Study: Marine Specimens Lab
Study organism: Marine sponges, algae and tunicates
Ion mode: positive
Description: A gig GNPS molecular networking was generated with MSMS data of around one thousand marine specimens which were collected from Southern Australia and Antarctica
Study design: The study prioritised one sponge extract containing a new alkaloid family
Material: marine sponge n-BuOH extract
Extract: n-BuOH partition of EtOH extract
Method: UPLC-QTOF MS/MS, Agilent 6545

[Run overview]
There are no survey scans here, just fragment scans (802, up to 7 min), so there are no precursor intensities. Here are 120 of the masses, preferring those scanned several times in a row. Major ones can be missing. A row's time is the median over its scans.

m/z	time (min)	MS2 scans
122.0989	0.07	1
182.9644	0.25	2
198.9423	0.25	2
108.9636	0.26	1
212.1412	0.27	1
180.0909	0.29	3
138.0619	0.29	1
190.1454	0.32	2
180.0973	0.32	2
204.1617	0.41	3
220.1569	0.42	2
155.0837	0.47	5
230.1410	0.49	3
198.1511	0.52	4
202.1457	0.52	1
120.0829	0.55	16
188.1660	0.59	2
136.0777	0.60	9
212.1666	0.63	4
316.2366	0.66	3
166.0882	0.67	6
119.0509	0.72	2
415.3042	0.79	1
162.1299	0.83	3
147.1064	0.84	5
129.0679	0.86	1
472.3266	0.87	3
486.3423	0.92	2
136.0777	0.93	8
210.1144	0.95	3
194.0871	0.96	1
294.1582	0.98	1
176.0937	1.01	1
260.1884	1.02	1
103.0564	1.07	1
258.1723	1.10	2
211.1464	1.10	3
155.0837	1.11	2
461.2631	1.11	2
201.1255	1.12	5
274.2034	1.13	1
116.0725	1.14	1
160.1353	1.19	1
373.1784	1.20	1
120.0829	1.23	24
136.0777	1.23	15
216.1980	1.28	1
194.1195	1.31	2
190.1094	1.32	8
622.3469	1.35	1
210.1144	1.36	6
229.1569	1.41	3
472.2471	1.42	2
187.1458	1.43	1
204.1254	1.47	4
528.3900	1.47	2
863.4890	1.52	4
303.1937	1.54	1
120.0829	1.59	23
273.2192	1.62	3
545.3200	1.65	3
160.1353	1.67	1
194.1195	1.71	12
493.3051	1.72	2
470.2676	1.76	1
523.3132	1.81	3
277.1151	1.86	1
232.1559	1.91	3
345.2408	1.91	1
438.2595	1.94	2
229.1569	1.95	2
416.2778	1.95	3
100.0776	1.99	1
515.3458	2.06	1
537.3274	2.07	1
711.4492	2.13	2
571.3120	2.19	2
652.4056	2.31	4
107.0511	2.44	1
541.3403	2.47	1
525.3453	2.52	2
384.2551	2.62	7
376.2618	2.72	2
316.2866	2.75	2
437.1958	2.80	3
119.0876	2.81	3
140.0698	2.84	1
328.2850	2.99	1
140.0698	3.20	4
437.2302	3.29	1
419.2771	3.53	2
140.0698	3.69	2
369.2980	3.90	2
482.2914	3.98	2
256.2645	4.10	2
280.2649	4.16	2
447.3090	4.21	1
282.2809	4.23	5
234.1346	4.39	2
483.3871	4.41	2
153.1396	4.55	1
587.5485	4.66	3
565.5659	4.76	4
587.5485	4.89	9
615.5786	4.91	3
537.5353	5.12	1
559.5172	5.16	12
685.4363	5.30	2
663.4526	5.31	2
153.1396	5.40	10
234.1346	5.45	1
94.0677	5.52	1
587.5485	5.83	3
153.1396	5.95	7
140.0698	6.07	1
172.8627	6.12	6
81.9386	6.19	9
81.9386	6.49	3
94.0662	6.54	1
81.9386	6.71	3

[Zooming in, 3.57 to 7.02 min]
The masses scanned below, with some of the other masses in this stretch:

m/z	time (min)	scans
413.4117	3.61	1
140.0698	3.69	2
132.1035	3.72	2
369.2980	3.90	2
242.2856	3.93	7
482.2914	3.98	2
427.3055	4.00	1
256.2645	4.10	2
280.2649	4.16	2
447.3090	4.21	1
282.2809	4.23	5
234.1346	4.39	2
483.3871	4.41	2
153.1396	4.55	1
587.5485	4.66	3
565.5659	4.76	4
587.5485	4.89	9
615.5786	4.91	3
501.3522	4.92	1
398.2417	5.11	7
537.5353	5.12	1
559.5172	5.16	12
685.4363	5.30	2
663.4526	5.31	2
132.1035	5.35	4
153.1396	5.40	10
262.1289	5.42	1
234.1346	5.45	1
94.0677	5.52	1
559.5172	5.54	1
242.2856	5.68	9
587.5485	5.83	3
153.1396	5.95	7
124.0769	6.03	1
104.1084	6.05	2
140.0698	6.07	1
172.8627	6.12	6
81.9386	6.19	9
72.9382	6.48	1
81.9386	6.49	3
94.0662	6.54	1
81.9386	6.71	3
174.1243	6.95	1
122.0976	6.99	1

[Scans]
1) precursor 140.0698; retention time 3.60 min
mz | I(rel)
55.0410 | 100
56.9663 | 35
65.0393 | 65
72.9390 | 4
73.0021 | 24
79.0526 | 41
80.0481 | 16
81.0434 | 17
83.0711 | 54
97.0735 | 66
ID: Ion C7H10NO2+, likely [M+H]+ of C7H9NO2; structure open. Some main peaks are unassigned, so the spectrum may be mixed.

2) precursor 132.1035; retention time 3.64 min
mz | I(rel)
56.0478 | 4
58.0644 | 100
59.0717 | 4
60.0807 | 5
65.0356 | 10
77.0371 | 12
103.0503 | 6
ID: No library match. No formula scored well. Fragments with one fitting formula: 60.0807 C3H10N+.

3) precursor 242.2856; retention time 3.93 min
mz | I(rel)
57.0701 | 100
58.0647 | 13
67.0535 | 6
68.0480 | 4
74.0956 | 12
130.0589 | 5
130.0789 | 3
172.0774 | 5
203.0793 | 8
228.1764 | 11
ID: Composition C16H36N+; not identified further. Confidence 1.00. Class: Organonitrogen compounds.
Annotated peaks: 74.0956: C4H12N+ loss of C12H24 | 58.0647: C3H8N+ loss of C13H28 | 57.0701: C4H9+ loss of C12H27N

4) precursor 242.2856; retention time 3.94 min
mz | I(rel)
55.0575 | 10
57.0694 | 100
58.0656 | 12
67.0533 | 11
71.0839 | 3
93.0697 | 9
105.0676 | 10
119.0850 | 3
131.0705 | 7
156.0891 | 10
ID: Composition C16H36N+; not identified further. Confidence 1.00. Class: Organonitrogen compounds.
Annotated peaks: 58.0656: C3H8N+ loss of C13H28 | 57.0694: C4H9+ loss of C12H27N

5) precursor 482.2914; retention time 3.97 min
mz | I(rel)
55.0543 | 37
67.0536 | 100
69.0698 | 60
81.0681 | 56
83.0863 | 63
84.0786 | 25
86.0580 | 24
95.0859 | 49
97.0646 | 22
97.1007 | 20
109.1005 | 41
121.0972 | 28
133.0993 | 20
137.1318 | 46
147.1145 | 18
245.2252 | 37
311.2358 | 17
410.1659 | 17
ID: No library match. No formula scored well. Fragments with one fitting formula: 97.1007 C7H13+, 95.0859 C7H11+, 83.0863 C6H11+, 69.0698 C5H9+, 55.0543 C4H7+.

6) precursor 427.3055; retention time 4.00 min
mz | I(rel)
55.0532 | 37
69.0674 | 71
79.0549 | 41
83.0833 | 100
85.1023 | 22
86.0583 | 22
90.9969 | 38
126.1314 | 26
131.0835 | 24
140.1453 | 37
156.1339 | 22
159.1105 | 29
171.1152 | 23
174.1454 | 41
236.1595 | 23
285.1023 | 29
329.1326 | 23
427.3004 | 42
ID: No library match. No formula scored well. Fragments with one fitting formula: 85.1023 C6H13+, 79.0549 C6H7+, 55.0532 C4H7+.

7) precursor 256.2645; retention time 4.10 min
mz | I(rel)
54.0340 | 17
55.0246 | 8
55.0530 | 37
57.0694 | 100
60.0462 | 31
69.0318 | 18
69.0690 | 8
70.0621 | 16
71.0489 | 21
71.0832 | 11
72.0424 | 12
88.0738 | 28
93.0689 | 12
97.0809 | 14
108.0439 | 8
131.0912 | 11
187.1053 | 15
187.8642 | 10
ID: Ion C16H34NO+, likely [M+H]+ of C16H33NO; structure open. Confidence 0.70.
Annotated peaks: 93.0689: C7H9+ | 71.0489: C4H7O+ loss of C12H27N | 69.0690: C5H9+ loss of C11H25NO | 57.0694: C4H9+ loss of C12H25NO | 55.0530: C4H7+ | 54.0340: C3H4N+

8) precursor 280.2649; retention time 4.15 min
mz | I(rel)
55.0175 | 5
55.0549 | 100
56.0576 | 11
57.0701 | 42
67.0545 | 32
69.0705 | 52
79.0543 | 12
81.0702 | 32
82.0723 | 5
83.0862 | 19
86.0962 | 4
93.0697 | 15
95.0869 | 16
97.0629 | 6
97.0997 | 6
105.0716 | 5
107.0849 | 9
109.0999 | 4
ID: Composition C18H34NO+; not identified further. Confidence 1.00.
Annotated peaks: 109.0999: C8H13+ loss of C10H21NO | 107.0849: C8H11+ loss of C10H23NO | 97.0997: C7H13+ loss of C11H21NO | 95.0869: C7H11+ loss of C11H23NO | 93.0697: C7H9+ loss of C11H25NO | 86.0962: C5H12N+ loss of C13H22O | 83.0862: C6H11+ loss of C12H23NO | 81.0702: C6H9+ loss of C12H25NO | 79.0543: C6H7+ | 69.0705: C5H9+ | 67.0545: C5H7+ | 57.0701: C4H9+ | 55.0549: C4H7+ | 55.0175: C3H3O+

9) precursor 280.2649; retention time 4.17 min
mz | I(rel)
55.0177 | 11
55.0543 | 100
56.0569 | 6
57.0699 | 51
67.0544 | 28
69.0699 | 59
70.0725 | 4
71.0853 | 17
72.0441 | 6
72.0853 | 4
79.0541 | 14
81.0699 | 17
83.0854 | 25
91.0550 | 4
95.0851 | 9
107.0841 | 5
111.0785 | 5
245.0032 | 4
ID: Composition C18H34NO+; not identified further. Confidence 1.00.
Annotated peaks: 107.0841: C8H11+ loss of C10H23NO | 95.0851: C7H11+ loss of C11H23NO | 83.0854: C6H11+ loss of C12H23NO | 81.0699: C6H9+ loss of C12H25NO | 79.0541: C6H7+ | 72.0441: C3H6NO+ | 71.0853: C5H11+ | 69.0699: C5H9+ | 67.0544: C5H7+ | 57.0699: C4H9+ | 55.0543: C4H7+ | 55.0177: C3H3O+

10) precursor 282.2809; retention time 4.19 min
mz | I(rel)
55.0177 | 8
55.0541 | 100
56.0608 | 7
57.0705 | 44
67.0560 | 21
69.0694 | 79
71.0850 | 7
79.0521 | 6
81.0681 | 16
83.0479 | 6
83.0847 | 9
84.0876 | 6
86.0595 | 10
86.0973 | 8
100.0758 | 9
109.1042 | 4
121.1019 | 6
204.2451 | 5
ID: Ion C18H36NO+, likely [M+H]+ of C18H35NO; structure open. Confidence 0.91. Class: Fatty Acyls.
Annotated peaks: 121.1019: C9H13+ | 100.0758: C5H10NO+ loss of C13H26 | 86.0973: C5H12N+ loss of C13H24O | 86.0595: C4H8NO+ loss of C14H28 | 83.0847: C6H11+ loss of C12H25NO | 83.0479: C5H7O+ loss of C13H29N | 71.0850: C5H11+ | 69.0694: C5H9+ | 57.0705: C4H9+ | 55.0541: C4H7+ | 55.0177: C3H3O+

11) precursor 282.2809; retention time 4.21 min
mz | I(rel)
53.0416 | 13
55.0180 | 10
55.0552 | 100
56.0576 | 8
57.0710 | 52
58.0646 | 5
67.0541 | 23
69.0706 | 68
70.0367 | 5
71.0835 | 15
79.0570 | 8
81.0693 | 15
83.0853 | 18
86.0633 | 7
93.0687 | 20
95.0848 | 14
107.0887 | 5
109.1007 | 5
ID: Composition C18H36NO+; not identified further. Confidence 1.00. Class: Fatty Acyls.
Annotated peaks: 109.1007: C8H13+ loss of C10H23NO | 95.0848: C7H11+ loss of C11H25NO | 93.0687: C7H9+ | 83.0853: C6H11+ loss of C12H25NO | 81.0693: C6H9+ | 69.0706: C5H9+ | 67.0541: C5H7+ | 58.0646: C3H8N+ | 57.0710: C4H9+ | 55.0552: C4H7+ | 55.0180: C3H3O+

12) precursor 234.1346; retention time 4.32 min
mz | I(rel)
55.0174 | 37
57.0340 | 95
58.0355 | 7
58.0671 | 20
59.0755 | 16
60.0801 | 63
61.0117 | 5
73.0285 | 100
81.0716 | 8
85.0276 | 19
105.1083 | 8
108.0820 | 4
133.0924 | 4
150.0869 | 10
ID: Best ion formula, uncertain: C10H20NO5+. This scan alone may not settle the call. Confidence 0.74.
Possible structures (probability): C[N+](C)(C)CCOC(=O)C(O)CCC(=O)O as [M]+ (in silico): 0.06 | Hydroxypropionylcarnitine, C[N+](C)(C)CC(CC(=O)[O-])OC(=O)CCO as [M+H]+: 0.04 | something else: 0.90
Annotated peaks: 85.0276: C4H5O2+ loss of C6H15NO3 | 73.0285: C3H5O2+ loss of C7H15NO3 | 60.0801: C3H10N+ loss of C7H10O5 | 57.0340: C3H5O+ loss of C7H15NO4 | 55.0174: C3H3O+ loss of C7H17NO4

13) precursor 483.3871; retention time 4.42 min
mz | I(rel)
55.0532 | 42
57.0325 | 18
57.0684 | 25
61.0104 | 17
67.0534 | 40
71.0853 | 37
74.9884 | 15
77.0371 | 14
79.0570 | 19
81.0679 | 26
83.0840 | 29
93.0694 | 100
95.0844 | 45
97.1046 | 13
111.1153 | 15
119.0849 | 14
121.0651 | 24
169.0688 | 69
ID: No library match. No formula scored well. Fragments with one fitting formula: 111.1153 C8H15+, 83.0840 C6H11+, 71.0853 C5H11+, 57.0684 C4H9+, 57.0325 C3H5O+, 55.0532 C4H7+.

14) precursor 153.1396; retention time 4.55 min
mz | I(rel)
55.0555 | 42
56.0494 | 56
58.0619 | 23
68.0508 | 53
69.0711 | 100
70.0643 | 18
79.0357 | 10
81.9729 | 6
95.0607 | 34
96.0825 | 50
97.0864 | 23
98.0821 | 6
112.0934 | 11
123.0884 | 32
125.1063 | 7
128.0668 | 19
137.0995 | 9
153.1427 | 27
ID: Composition C9H17N2+; not identified further. This scan alone may not settle the call. Confidence 0.94.
Annotated peaks: 125.1063: C7H13N2+ loss of C2H4 | 95.0607: C5H7N2+ loss of C4H10 | 70.0643: C4H8N+ loss of C5H9N | 69.0711: C5H9+ loss of C4H8N2 | 68.0508: C4H6N+ loss of C5H11N | 56.0494: C3H6N+ loss of C6H11N | 55.0555: C4H7+ loss of C5H10N2

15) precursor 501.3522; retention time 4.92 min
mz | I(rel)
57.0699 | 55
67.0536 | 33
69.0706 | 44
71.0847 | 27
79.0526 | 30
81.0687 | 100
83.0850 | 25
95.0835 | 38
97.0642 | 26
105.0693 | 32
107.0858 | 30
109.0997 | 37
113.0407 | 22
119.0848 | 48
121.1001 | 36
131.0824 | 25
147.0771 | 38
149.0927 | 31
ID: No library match. No formula scored well. Fragments with one fitting formula: 107.0858 C8H11+, 83.0850 C6H11+, 71.0847 C5H11+, 69.0706 C5H9+, 57.0699 C4H9+.

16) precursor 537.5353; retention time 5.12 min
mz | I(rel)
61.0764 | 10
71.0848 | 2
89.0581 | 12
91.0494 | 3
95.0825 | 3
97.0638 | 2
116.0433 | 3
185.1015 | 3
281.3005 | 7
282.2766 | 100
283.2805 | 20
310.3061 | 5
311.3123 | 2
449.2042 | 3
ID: [M+H]+ of C34H68N2O2; a weak lead is N-[2-(hexadecanoylamino)ethyl]hexadecanamide, CCCCCCCCCCCCCCCC(=O)NCCNC(=O)CCCCCCCCCCCCCCC or something close to it. This scan alone may not settle the call. Confidence 0.70.
Annotated peaks: 282.2766: C18H36NO+ | 61.0764: C2H9N2+

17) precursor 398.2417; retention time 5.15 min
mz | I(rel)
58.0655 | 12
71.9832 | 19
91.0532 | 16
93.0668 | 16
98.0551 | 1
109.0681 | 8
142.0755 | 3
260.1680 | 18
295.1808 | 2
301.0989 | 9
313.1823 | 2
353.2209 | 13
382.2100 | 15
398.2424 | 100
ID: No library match. No formula scored well. Precursor loses CH3NO to 353.2209. Fragments with one fitting formula: 58.0655 C3H8N+.

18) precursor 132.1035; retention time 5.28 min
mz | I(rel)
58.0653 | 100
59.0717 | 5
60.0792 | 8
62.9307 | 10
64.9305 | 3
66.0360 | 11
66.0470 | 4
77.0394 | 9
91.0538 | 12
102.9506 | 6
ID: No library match. No formula scored well. Fragments with one fitting formula: 58.0653 C3H8N+.

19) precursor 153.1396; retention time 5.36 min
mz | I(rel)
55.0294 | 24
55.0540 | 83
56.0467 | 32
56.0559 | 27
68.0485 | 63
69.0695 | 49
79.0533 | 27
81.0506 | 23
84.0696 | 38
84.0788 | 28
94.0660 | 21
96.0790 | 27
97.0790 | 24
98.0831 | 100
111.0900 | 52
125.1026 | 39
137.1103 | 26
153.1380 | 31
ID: Composition C9H17N2+; not identified further. Confidence 0.92.
Annotated peaks: 153.1380: C9H17N2+ (precursor) | 94.0660: C6H8N+ loss of C3H9N | 79.0533: C6H7+ loss of C3H10N2 | 69.0695: C5H9+ loss of C4H8N2 | 68.0485: C4H6N+ loss of C5H11N | 55.0540: C4H7+ loss of C5H10N2 | 55.0294: C2H3N2+ loss of C7H14

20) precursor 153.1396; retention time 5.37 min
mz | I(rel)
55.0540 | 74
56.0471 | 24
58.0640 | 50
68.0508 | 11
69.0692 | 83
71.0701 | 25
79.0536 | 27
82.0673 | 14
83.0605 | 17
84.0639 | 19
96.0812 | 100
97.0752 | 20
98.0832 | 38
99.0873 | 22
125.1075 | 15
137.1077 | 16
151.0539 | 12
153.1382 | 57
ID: C9H16N2, [M+H]+: 1,8-Diazabicyclo[5.4.0]undec-7-ene or an isomer (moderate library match). C1CCC2=NCCCN2CC1. Belongs to Azepanes.
Annotated peaks: 153.1382: C9H17N2+ (precursor) | 137.1077: C8H13N2+ loss of CH4 | 125.1075: C7H13N2+ loss of C2H4 | 97.0752: C5H9N2+ loss of C4H8 | 96.0812: C6H10N+ loss of C3H7N | 83.0605: C4H7N2+ loss of C5H10 | 79.0536: C6H7+ loss of C3H10N2 | 69.0692: C5H9+ loss of C4H8N2 | 68.0508: C4H6N+ loss of C5H11N | 55.0540: C4H7+ loss of C5H10N2

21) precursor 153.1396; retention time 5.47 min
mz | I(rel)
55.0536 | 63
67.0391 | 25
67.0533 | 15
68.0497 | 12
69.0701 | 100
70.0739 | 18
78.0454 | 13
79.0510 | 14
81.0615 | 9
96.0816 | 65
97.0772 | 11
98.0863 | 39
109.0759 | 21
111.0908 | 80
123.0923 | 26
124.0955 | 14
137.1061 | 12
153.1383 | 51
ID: Composition C9H17N2+; not identified further. Confidence 0.92.
Annotated peaks: 153.1383: C9H17N2+ (precursor) | 137.1061: C8H13N2+ loss of CH4 | 123.0923: C7H11N2+ loss of C2H6 | 111.0908: C6H11N2+ loss of C3H6 | 109.0759: C6H9N2+ loss of C3H8 | 97.0772: C5H9N2+ loss of C4H8 | 96.0816: C6H10N+ loss of C3H7N | 69.0701: C5H9+ loss of C4H8N2 | 68.0497: C4H6N+ loss of C5H11N | 67.0533: C5H7+ loss of C4H10N2 | 55.0536: C4H7+ loss of C5H10N2

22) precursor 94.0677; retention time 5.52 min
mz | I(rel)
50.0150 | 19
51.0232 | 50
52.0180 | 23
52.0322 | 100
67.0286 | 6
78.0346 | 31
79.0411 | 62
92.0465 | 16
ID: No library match. No formula scored well. Fragments with one fitting formula: 78.0346 C5H4N+.

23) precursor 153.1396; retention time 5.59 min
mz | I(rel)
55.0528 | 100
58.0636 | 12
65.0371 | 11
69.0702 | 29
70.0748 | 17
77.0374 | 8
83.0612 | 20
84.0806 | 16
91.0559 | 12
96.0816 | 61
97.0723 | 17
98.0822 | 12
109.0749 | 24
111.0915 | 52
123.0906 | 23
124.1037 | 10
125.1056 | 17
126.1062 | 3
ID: Tentative: 1,8-Diazabicyclo[5.4.0]undec-7-ene (C9H16N2, [M+H]+), C1CCCN2CCCN=C2C1, or a close isomer. Class: Organoheterocyclic compounds / Azepanes.
Annotated peaks: 123.0906: C7H11N2+ loss of C2H6 | 111.0915: C6H11N2+ loss of C3H6 | 109.0749: C6H9N2+ loss of C3H8 | 96.0816: C6H10N+ loss of C3H7N | 83.0612: C4H7N2+ loss of C5H10 | 69.0702: C5H9+ loss of C4H8N2 | 55.0528: C4H7+ loss of C5H10N2

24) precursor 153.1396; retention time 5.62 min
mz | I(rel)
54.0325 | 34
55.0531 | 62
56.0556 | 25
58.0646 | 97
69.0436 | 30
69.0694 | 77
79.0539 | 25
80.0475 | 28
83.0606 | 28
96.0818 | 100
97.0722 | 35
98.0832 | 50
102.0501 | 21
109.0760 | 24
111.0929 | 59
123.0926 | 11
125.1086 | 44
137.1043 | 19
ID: [M+H]+ of C9H16N2. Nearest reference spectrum 1,8-Diazabicyclo[5.4.0]undec-7-ene, N1=C2CCCCCN2CCC1; the fit is partial, so an isomer is as likely. Class: Organoheterocyclic compounds / Azepanes.
Annotated peaks: 125.1086: C7H13N2+ loss of C2H4 | 123.0926: C7H11N2+ loss of C2H6 | 111.0929: C6H11N2+ loss of C3H6 | 109.0760: C6H9N2+ loss of C3H8 | 96.0818: C6H10N+ loss of C3H7N | 83.0606: C4H7N2+ loss of C5H10 | 79.0539: C6H7+ loss of C3H10N2 | 69.0694: C5H9+ loss of C4H8N2 | 55.0531: C4H7+ loss of C5H10N2 | 54.0325: C3H4N+ loss of C6H13N

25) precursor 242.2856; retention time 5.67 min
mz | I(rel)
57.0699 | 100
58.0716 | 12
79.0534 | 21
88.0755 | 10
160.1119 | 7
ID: Composition C16H36N+; not identified further. Confidence 1.00. Class: Organonitrogen compounds.
Annotated peaks: 57.0699: C4H9+ loss of C12H27N

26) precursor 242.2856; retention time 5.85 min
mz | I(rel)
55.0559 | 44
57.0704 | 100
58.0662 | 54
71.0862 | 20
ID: Composition C16H36N+; not identified further. Confidence 0.99. Class: Organonitrogen compounds.
Annotated peaks: 71.0862: C5H11+ loss of C11H25N | 58.0662: C3H8N+ loss of C13H28 | 57.0704: C4H9+ loss of C12H27N

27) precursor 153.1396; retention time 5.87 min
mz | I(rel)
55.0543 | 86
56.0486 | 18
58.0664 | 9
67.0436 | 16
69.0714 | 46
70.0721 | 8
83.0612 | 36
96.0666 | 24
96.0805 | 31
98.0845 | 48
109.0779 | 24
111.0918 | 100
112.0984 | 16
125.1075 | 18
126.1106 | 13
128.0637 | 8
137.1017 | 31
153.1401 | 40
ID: Composition C9H17N2+; not identified further. Confidence 0.92.
Annotated peaks: 153.1401: C9H17N2+ (precursor) | 125.1075: C7H13N2+ loss of C2H4 | 111.0918: C6H11N2+ loss of C3H6 | 96.0805: C6H10N+ loss of C3H7N | 83.0612: C4H7N2+ loss of C5H10 | 58.0664: C3H8N+ loss of C6H9N | 56.0486: C3H6N+ loss of C6H11N | 55.0543: C4H7+ loss of C5H10N2

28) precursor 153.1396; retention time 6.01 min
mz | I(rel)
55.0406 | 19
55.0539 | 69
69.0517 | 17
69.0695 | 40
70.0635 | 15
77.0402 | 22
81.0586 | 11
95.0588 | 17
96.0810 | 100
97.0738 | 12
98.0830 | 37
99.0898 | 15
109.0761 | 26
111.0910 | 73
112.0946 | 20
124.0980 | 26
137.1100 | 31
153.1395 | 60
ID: Composition C9H17N2+; not identified further. Confidence 0.92.
Annotated peaks: 153.1395: C9H17N2+ (precursor) | 111.0910: C6H11N2+ loss of C3H6 | 109.0761: C6H9N2+ loss of C3H8 | 96.0810: C6H10N+ loss of C3H7N | 95.0588: C5H7N2+ loss of C4H10 | 69.0695: C5H9+ loss of C4H8N2 | 55.0539: C4H7+ loss of C5H10N2

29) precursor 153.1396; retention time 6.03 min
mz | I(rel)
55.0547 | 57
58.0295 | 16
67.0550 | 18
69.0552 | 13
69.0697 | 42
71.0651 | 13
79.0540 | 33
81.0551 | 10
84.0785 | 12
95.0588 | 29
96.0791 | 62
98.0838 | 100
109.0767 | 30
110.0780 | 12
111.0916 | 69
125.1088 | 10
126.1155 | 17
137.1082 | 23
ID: Composition C9H17N2+; not identified further. Confidence 0.92.
Annotated peaks: 137.1082: C8H13N2+ loss of CH4 | 111.0916: C6H11N2+ loss of C3H6 | 109.0767: C6H9N2+ loss of C3H8 | 95.0588: C5H7N2+ loss of C4H10 | 79.0540: C6H7+ loss of C3H10N2 | 69.0697: C5H9+ loss of C4H8N2 | 67.0550: C5H7+ loss of C4H10N2 | 55.0547: C4H7+ loss of C5H10N2

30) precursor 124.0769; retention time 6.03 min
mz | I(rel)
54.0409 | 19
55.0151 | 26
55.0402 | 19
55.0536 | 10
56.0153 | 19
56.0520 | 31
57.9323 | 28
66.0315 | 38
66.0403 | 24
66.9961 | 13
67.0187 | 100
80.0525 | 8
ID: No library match. No formula scored well. Precursor loses C5H8 to 56.0153. Fragments with one fitting formula: 67.0187 C4H3O+, 55.0536 C4H7+.

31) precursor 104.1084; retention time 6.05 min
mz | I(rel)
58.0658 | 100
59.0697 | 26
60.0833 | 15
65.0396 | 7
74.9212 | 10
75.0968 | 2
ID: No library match. No formula scored well. Precursor loses C2H6O to 58.0658. Fragments with one fitting formula: 58.0658 C3H8N+.

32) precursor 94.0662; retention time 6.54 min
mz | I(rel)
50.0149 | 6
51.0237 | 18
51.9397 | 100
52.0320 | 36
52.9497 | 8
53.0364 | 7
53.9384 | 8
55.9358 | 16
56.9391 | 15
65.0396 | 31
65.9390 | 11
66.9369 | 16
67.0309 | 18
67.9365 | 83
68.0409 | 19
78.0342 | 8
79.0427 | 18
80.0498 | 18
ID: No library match. No formula scored well. Fragments with one fitting formula: 80.0498 C5H6N+, 78.0342 C5H4N+, 65.0396 C5H5+, 51.0237 C4H3+.

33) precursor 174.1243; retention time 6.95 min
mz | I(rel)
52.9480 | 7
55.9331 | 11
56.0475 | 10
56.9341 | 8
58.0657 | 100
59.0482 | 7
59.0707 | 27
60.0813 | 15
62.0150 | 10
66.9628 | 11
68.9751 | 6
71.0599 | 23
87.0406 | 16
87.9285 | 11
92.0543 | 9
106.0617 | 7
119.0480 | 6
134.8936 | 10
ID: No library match. No formula scored well. Fragments with one fitting formula: 71.0599 C3H7N2+, 60.0813 C3H10N+, 59.0482 C3H7O+, 58.0657 C3H8N+.

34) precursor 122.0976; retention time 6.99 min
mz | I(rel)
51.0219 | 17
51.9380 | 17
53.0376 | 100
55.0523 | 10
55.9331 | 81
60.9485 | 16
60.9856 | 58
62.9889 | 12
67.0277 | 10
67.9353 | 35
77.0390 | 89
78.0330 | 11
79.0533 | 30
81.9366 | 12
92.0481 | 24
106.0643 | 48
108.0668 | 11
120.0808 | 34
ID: Best ion formula, uncertain: C8H12N+. Confidence 0.69.
Annotated peaks: 106.0643: C7H8N+ loss of CH4 | 92.0481: C6H6N+ loss of C2H6 | 79.0533: C6H7+ loss of C2H5N | 78.0330: C5H4N+ loss of C3H8 | 77.0390: C6H5+ loss of C2H7N | 53.0376: C4H5+ loss of C4H7N | 51.0219: C4H3+ loss of C4H9N

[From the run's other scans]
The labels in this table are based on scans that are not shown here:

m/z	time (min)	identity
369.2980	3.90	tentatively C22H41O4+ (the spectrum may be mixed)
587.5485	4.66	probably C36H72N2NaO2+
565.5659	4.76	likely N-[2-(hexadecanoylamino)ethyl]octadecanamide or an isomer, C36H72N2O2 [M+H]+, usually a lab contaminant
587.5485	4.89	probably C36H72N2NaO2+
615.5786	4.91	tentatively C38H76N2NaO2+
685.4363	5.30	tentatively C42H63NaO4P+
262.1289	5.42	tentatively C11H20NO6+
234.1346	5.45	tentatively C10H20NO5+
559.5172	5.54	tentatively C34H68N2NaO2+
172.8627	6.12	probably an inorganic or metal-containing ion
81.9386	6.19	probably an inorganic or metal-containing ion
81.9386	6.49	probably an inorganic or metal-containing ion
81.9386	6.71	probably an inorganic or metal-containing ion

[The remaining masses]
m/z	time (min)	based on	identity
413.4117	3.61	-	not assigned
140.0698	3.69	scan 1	probably C7H9NO2 [M+H]+ (the spectrum may be mixed)
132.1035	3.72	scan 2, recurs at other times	not assigned (perhaps background, or a peak's tail)
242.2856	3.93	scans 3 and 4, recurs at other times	C16H36N+ (perhaps background, or a peak's tail)
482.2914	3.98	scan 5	not assigned
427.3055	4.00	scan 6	not assigned
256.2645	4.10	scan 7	probably C16H33NO [M+H]+
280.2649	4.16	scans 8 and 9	C18H34NO+
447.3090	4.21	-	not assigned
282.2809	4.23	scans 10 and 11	probably C18H35NO [M+H]+
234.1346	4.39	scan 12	tentatively C10H20NO5+
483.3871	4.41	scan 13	not assigned
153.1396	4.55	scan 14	probably C9H17N2+
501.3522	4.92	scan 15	not assigned
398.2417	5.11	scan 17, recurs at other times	not assigned (perhaps background, or a peak's tail)
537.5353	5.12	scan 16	tentatively N-[2-(hexadecanoylamino)ethyl]hexadecanamide or an isomer, C34H68N2O2 [M+H]+, usually a lab contaminant
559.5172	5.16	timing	probably [M+Na]+ of the molecule that gives 537.5353 (tentatively N-[2-(hexadecanoylamino)ethyl]hexadecanamide or an isomer), usually a lab contaminant
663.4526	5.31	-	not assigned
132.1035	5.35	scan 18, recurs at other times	not assigned (perhaps background, or a peak's tail)
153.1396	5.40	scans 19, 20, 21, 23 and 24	tentatively 1,8-Diazabicyclo[5.4.0]undec-7-ene or an isomer, C9H16N2 [M+H]+, usually a lab contaminant
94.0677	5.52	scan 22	not assigned
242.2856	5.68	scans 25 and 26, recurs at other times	C16H36N+ (perhaps background, or a peak's tail)
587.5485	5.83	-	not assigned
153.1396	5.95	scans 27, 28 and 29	C9H17N2+
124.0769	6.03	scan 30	not assigned
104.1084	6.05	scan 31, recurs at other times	not assigned (perhaps background, or a peak's tail)
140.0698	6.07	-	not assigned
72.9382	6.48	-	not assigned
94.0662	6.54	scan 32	not assigned
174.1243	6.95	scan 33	not assigned
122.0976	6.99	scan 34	tentatively C8H12N+

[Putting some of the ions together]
- At 5.12 min, 2 masses probably come from one molecule, tentatively N-[2-(hexadecanoylamino)ethyl]hexadecanamide or an isomer (C34H68N2O2), usually a lab contaminant: 537.5353 [M+H]+ and 559.5172 [M+Na]+.